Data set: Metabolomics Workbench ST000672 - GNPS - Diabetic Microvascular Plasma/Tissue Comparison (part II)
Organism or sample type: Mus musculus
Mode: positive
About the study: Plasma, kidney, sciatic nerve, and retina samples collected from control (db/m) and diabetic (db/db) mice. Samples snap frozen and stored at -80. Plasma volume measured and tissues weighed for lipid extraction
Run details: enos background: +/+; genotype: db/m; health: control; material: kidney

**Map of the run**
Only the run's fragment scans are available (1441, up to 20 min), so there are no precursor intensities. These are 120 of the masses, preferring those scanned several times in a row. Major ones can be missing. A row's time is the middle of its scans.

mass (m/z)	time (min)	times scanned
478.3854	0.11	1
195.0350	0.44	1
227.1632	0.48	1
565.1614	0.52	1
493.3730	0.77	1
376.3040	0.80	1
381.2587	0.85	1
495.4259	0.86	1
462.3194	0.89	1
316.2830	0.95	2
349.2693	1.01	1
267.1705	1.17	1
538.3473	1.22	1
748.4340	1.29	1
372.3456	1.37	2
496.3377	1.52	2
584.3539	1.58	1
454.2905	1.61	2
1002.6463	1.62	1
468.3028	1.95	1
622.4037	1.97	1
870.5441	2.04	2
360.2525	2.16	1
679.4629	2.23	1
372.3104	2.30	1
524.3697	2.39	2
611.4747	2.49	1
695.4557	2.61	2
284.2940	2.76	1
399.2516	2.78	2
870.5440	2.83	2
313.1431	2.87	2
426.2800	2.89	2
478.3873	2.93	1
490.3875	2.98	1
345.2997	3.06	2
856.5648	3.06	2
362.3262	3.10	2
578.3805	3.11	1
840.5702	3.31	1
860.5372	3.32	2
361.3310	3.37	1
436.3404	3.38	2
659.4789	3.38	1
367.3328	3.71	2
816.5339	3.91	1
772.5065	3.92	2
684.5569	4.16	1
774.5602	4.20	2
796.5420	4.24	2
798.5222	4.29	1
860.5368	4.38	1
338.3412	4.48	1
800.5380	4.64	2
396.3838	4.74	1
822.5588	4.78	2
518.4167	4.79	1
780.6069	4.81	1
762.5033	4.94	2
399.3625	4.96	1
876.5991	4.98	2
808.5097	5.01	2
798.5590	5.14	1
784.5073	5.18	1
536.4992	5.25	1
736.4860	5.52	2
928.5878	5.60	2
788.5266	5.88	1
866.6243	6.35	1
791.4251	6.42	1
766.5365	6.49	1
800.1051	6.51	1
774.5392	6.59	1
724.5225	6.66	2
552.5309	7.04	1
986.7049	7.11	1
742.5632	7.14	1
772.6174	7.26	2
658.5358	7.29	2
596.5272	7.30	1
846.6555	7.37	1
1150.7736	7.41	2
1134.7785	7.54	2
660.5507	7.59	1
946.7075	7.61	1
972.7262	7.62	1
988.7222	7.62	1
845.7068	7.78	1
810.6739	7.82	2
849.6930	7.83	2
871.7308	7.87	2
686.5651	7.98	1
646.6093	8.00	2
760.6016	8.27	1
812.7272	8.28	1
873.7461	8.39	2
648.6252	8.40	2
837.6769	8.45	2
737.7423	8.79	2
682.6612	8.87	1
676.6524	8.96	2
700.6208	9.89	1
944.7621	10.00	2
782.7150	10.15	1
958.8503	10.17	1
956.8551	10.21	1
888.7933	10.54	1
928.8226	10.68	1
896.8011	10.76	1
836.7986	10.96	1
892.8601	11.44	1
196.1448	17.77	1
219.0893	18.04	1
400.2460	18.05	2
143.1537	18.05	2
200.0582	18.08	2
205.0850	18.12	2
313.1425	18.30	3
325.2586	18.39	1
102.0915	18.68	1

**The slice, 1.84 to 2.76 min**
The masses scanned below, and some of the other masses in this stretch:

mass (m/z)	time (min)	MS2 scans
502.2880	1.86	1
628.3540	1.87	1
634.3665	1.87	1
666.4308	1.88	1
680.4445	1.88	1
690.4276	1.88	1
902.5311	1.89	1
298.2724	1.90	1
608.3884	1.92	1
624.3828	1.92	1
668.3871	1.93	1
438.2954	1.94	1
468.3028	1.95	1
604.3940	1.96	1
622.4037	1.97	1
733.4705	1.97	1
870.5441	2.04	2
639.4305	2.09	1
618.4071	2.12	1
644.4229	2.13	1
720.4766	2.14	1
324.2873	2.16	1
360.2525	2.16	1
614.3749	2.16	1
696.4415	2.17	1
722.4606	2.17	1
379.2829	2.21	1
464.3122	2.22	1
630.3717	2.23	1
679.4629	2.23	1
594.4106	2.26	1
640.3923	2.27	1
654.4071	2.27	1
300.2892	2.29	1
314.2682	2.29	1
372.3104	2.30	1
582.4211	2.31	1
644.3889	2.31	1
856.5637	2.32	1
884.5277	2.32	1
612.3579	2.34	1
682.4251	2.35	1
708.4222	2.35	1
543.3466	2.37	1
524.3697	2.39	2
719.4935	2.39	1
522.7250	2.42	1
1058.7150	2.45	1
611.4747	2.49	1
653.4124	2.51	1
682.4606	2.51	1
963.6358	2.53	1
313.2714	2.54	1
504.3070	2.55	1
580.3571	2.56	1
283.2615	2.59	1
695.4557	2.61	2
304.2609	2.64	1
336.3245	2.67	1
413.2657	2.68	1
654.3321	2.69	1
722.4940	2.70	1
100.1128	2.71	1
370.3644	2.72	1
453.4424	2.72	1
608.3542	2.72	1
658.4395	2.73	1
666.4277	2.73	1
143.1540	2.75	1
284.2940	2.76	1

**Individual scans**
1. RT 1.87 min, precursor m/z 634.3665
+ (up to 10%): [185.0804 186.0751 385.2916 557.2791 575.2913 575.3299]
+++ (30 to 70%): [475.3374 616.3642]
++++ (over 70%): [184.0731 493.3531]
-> Fragment formulas: 616.3642 C31H55NO9P+, 493.3531 C29H49O6+, 475.3374 C29H47O5+. The ion is C31H57NO10P+. Likely class: Glycerophospholipids.

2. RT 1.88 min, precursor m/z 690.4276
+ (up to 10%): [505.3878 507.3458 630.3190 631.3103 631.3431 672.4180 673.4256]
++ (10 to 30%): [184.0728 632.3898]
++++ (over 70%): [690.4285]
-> Losses from the precursor: H2O to 672.4180. Formula candidates: C35H65NO10P+, score 0.73; C37H60N3O9+, score 0.25. The first would be C35H64NO10P as [M+H]+. Under C35H65NO10P+: fragments: 672.4180 C35H63NO9P+, 632.3898 C32H59NO9P+.

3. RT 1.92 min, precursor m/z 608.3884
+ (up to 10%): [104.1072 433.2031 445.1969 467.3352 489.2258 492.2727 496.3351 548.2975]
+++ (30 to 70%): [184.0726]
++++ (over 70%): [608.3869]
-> Fragment formulas: 496.3351 C24H51NO7P+, 492.2727 C23H43NO8P+, 467.3352 C27H47O6+, 104.1072 C5H14NO+. Tentatively the lipid PC 22:1;O (C30H58NO9P, [M+H]+).

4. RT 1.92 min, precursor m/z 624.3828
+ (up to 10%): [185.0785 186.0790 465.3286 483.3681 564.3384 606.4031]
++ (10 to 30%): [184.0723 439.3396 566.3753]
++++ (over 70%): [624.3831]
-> Peaks explained: 566.3753 C28H57NO8P+, 483.3681 C28H51O6+, 439.3396 C26H47O5+. The ion is C30H59NO10P+. Likely class: Glycerophospholipids.

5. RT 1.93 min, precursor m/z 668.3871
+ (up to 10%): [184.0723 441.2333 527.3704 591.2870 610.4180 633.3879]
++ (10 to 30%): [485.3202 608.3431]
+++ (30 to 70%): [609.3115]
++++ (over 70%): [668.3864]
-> Formula candidates: C37H54N3O8+, score 0.14.

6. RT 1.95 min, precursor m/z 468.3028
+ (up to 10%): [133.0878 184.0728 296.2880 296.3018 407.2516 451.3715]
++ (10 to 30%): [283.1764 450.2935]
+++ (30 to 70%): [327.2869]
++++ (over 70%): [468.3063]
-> Assigned ions: 450.2935 C22H45NO6P+, 407.2516 C20H40O6P+, 327.2869 C20H39O3+. The ion is C22H47NO7P+. Likely class: Glycerophospholipids.

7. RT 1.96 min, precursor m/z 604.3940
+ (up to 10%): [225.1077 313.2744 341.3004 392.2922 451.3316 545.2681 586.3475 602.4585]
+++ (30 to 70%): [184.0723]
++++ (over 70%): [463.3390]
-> Assigned ions: 463.3390 C28H47O5+, 392.2922 C20H43NO4P+. Ion formula probably C31H59NO8P+.

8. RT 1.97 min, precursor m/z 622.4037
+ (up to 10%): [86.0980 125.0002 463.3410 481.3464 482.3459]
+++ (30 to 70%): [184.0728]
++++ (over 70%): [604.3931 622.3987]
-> Losses from the precursor: H2O to 604.3931. Formula candidates: C38H56NO6+, score 0.47; C31H61NO9P+, score 0.33; C36H57NNaO6+, score 0.11.

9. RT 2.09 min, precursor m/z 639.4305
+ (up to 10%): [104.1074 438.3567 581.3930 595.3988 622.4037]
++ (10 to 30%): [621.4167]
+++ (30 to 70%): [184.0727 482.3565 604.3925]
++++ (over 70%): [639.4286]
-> Losses from the precursor: NH3 to 622.4037. Assigned product ions: 622.4037 C31H61NO9P+, 604.3925 C31H59NO8P+, 482.3565 C24H53NO6P+. Ion formula probably C31H64N2O9P+.

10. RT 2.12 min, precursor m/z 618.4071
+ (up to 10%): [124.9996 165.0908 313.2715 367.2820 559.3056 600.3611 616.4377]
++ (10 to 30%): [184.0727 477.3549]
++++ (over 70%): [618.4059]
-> Assigned product ions: 477.3549 C29H49O5+, 313.2715 C19H37O3+. PC 24:2, C32H60NO8P, [M+H]+; phosphatidylcholine by its class-specific fragments.

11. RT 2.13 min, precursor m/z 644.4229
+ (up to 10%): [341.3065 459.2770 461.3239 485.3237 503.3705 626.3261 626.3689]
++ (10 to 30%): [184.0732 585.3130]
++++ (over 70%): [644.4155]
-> Assigned ions: 503.3705 C31H51O5+, 485.3237 C23H50O8P+, 461.3239 C28H45O5+, 341.3065 C21H41O3+. phosphatidylcholine; PC 26:3; C34H62NO8P; [M+H]+.

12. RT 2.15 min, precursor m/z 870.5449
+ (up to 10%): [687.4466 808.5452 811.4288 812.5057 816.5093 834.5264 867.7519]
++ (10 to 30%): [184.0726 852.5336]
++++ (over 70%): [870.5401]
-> Losses from the precursor: H2O to 852.5336, 2 H2O to 834.5264.

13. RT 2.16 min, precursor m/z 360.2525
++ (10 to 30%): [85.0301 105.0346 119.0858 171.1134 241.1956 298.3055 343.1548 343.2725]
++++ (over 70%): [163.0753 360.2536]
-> Assigned ions: 241.1956 C18H25+, 163.0753 C10H11O2+, 119.0858 C9H11+, 105.0346 C7H5O+. Ion formula probably C22H34NO3+.

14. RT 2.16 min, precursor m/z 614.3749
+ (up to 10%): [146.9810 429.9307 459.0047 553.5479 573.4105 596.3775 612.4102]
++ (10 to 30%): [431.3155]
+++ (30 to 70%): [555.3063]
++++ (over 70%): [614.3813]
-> Likely formula C30H58NO8P ([M+Na]+, ion C30H58NNaO8P+). Likely class: Glycerophospholipids.

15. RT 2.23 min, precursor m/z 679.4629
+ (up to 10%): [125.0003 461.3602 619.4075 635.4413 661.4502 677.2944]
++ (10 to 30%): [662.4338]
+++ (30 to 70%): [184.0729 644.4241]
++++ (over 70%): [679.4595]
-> Formula candidates: C41H63N2O6+, score 0.50; C39H64N2NaO6+, score 0.25. Under C41H63N2O6+: assigned ions: 661.4502 C41H61N2O5+, 644.4241 C41H58NO5+, 635.4413 C39H59N2O5+.

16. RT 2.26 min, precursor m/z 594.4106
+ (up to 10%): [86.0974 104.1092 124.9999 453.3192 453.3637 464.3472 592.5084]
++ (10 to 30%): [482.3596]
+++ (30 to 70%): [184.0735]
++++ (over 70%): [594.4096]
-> Likely formula C30H60NO8P ([M+H]+, ion C30H61NO8P+). Likely class: Glycerophospholipids.

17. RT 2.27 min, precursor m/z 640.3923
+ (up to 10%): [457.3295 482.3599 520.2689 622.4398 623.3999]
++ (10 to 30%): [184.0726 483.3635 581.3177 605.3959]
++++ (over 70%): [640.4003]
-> Probably PC 24:2, C32H60NO8P, as [M+Na]+.

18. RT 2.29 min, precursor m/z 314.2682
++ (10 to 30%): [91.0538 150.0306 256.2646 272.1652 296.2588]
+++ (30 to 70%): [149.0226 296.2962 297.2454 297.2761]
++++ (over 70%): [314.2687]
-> Losses from the precursor: NH3 to 297.2454, H2O to 296.2588. Assigned product ions: 296.2588 C18H34NO2+, 256.2646 C16H34NO+. Ion formula probably C18H36NO3+.

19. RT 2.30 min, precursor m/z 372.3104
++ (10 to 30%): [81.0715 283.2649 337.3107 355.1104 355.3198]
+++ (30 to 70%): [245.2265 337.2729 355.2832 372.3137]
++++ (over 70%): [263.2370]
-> Fragment formulas: 355.2832 C21H39O4+, 337.2729 C21H37O3+, 263.2370 C18H31O+, 245.2265 C18H29+. [M+NH4]+ of MG 18:2, C21H38O4.

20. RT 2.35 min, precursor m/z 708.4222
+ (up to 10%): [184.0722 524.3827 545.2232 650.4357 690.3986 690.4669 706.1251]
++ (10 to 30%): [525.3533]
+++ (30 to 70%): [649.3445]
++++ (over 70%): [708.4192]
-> Ion formula probably C36H64NNaO9P+.
Candidates for C36H64NO9P [M+Na]+, with the chance of each:
- 0.13 CCCCCCCCCCCCCCCC(=O)OCC(COP(=O)([O-])OCC[N+](C)(C)C)OC(=O)CCCCCOc1ccccc1 (in silico)
- 0.87 something else

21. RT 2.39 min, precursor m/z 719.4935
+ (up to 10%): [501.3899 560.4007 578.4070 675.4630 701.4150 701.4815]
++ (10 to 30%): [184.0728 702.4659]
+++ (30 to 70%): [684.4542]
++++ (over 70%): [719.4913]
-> Formula candidates: C44H67N2O6+, score 0.29.

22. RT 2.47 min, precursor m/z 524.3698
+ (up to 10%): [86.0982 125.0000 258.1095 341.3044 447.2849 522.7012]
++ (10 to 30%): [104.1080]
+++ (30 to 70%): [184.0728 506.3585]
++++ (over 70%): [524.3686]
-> Assigned ions: 506.3585 C26H53NO6P+, 447.2849 C23H44O6P+, 341.3044 C21H41O3+, 258.1095 C8H21NO6P+, 125.0000 C2H6O4P+, 104.1080 C5H14NO+. lysophosphatidylcholine; LPC 18:0; C26H54NO7P; [M+H]+.

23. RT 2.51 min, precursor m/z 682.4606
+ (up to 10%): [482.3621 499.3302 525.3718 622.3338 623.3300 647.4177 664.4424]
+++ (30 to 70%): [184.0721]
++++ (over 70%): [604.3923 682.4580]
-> Assigned product ions: 604.3923 C31H59NO8P+, 482.3621 C24H53NO6P+. [M+H]+ of C34H68NO10P; a weak lead is COCCCCCCCCCCCC(=O)OCC(COP(=O)([O-])OCC[N+](C)(C)C)OC(=O)CCCCCCCCCCCOC or something close to it.

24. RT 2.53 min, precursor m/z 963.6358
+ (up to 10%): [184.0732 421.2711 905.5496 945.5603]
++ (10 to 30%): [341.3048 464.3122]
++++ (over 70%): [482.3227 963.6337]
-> The ion is C46H97N2O14P2+. Likely class: Glycerophospholipids.

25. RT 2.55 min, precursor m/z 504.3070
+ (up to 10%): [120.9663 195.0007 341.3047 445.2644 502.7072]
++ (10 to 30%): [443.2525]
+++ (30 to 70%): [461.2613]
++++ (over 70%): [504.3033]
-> Fragments: 461.2613 C21H43NaO7P+, 445.2644 C21H43NaO6P+, 443.2525 C21H41NaO6P+, 341.3047 C21H41O3+. [M+Na]+ of LPE 18:0, C23H48NO7P; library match, given at the level the spectrum supports. Belongs to lysophosphatidylethanolamine.

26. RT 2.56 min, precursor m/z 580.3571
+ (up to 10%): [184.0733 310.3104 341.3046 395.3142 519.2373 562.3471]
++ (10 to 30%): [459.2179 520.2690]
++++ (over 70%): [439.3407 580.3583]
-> Fragments: 562.3471 C28H53NO8P+, 439.3407 C26H47O5+. The ion is C28H55NO9P+. Likely class: Glycerophospholipids.

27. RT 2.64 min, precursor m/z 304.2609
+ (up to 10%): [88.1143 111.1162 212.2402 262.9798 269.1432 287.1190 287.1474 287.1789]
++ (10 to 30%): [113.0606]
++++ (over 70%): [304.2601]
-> Ion formula probably C18H35NNaO+. Another ion of the same compound would help confirm this.

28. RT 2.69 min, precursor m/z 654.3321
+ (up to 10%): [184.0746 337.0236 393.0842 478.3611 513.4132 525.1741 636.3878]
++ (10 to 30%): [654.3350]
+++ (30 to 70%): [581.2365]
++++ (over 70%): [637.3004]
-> [M+NH4]+ of C33H50O8P2; best candidate, uncertain: CC(C)(C)c1ccc(OP2(=O)OCC3(CO2)COP(=O)(Oc2ccc(C(C)(C)C)cc2C(C)(C)C)OC3)c(C(C)(C)C)c1.
Candidates for C33H50O8P2 [M+NH4]+, with the chance of each:
- 0.63 CC(C)(C)c1ccc(OP2(=O)OCC3(CO2)COP(=O)(Oc2ccc(C(C)(C)C)cc2C(C)(C)C)OC3)c(C(C)(C)C)c1
- 0.37 something else

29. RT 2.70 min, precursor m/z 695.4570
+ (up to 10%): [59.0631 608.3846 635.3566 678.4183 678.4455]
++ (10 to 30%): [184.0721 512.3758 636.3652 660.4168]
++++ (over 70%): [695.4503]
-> Assigned ions: 660.4168 C41H51FN7+, 608.3846 C37H47FN7+. Best formula C41H55FN8O as [M+H]+; not identified further.

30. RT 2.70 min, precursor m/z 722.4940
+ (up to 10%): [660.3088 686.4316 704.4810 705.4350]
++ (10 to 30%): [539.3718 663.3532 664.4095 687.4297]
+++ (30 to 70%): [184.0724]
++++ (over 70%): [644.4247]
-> Assigned ions: 704.4810 C37H71NO9P+, 644.4247 C34H63NO8P+, 539.3718 C27H56O8P+. Probably PS 31:0, C37H72NO10P, as [M+H]+.

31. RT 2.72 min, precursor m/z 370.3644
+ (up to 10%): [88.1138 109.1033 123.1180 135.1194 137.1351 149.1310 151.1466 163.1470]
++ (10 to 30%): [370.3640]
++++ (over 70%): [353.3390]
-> Losses from the precursor: NH3 to 353.3390. Fragments: 353.3390 C23H45O2+, 163.1470 C12H19+, 151.1466 C11H19+, 123.1180 C9H15+. Likely formula C23H44O2 ([M+NH4]+, ion C23H48NO2+).

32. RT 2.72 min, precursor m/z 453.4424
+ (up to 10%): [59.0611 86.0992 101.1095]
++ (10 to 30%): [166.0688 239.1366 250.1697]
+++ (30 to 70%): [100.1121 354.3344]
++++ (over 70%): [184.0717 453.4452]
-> By mass alone: 100.1121 C6H14N+, 59.0611 C2H7N2+.

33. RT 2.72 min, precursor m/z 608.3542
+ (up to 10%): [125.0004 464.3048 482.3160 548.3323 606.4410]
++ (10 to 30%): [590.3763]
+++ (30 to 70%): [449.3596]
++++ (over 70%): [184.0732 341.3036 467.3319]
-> Ion formula probably C29H55NO10P+. Likely class: Glycerophospholipids. A better scan would help confirm this.

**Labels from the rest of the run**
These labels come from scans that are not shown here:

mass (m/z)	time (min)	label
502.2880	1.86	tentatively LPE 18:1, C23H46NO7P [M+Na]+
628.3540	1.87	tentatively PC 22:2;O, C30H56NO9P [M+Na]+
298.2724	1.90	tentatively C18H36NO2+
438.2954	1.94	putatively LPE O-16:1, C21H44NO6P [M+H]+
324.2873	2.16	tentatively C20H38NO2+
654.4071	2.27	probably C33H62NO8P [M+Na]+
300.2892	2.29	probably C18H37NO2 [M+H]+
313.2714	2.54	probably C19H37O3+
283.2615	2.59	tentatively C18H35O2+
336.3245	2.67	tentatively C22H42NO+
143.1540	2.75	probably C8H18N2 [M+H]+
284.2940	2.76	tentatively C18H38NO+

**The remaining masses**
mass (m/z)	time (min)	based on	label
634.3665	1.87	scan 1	C31H57NO10P+
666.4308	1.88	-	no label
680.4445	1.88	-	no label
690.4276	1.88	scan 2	no label
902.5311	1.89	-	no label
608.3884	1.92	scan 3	tentatively PC 22:1;O, C30H58NO9P [M+H]+
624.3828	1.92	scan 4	C30H59NO10P+
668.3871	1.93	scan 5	no label
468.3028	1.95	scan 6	C22H47NO7P+
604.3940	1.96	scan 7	tentatively C31H59NO8P+
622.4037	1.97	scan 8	no label
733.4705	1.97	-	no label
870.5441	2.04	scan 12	no label
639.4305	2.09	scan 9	tentatively C31H64N2O9P+
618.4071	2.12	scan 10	PC 24:2, C32H60NO8P [M+H]+
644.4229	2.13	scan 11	PC 26:3, C34H62NO8P [M+H]+
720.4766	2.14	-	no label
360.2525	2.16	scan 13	tentatively C22H34NO3+
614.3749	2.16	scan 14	probably C30H58NO8P [M+Na]+
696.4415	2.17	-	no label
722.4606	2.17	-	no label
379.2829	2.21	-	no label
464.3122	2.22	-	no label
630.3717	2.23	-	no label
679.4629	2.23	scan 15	no label
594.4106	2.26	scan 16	probably C30H60NO8P [M+H]+
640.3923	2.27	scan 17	likely PC 24:2, C32H60NO8P [M+Na]+
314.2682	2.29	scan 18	tentatively C18H36NO3+
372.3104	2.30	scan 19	MG 18:2, C21H38O4 [M+NH4]+
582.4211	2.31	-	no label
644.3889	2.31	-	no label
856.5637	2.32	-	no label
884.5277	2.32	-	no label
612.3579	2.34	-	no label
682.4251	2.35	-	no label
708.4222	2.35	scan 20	tentatively C36H64NNaO9P+
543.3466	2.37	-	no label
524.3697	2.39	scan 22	LPC 18:0, C26H54NO7P [M+H]+
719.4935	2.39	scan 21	no label
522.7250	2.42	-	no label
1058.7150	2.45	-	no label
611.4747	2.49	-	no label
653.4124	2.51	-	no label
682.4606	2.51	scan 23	tentatively COCCCCCCCCCCCC(=O)OCC(COP(=O)([O-])OCC[N+](C)(C)C)OC(=O)CCCCCCCCCCCOC or an isomer, C34H68NO10P [M+H]+
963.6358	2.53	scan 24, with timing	probably [2M+H]+ of the molecule that gives 504.3070 (putatively LPE 18:0)
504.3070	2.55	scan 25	putatively LPE 18:0, C23H48NO7P [M+Na]+
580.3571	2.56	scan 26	C28H55NO9P+
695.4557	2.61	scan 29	probably C41H55FN8O [M+H]+
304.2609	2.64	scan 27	tentatively C18H35NNaO+
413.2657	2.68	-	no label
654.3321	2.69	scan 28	tentatively CC(C)(C)c1ccc(OP2(=O)OCC3(CO2)COP(=O)(Oc2ccc(C(C)(C)C)cc2C(C)(C)C)OC3)c(C(C)(C)C)c1, C33H50O8P2 [M+NH4]+, usually a lab contaminant
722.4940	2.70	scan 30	likely PS 31:0, C37H72NO10P [M+H]+
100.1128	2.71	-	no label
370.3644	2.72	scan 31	probably C23H44O2 [M+NH4]+
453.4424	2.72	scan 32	no label
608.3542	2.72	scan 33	tentatively C29H55NO10P+
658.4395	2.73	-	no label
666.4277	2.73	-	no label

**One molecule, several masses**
- At 2.55 min, 2 masses probably come from one molecule, putatively LPE 18:0 (C23H48NO7P): 504.3070 [M+Na]+ and 963.6358 [2M+H]+.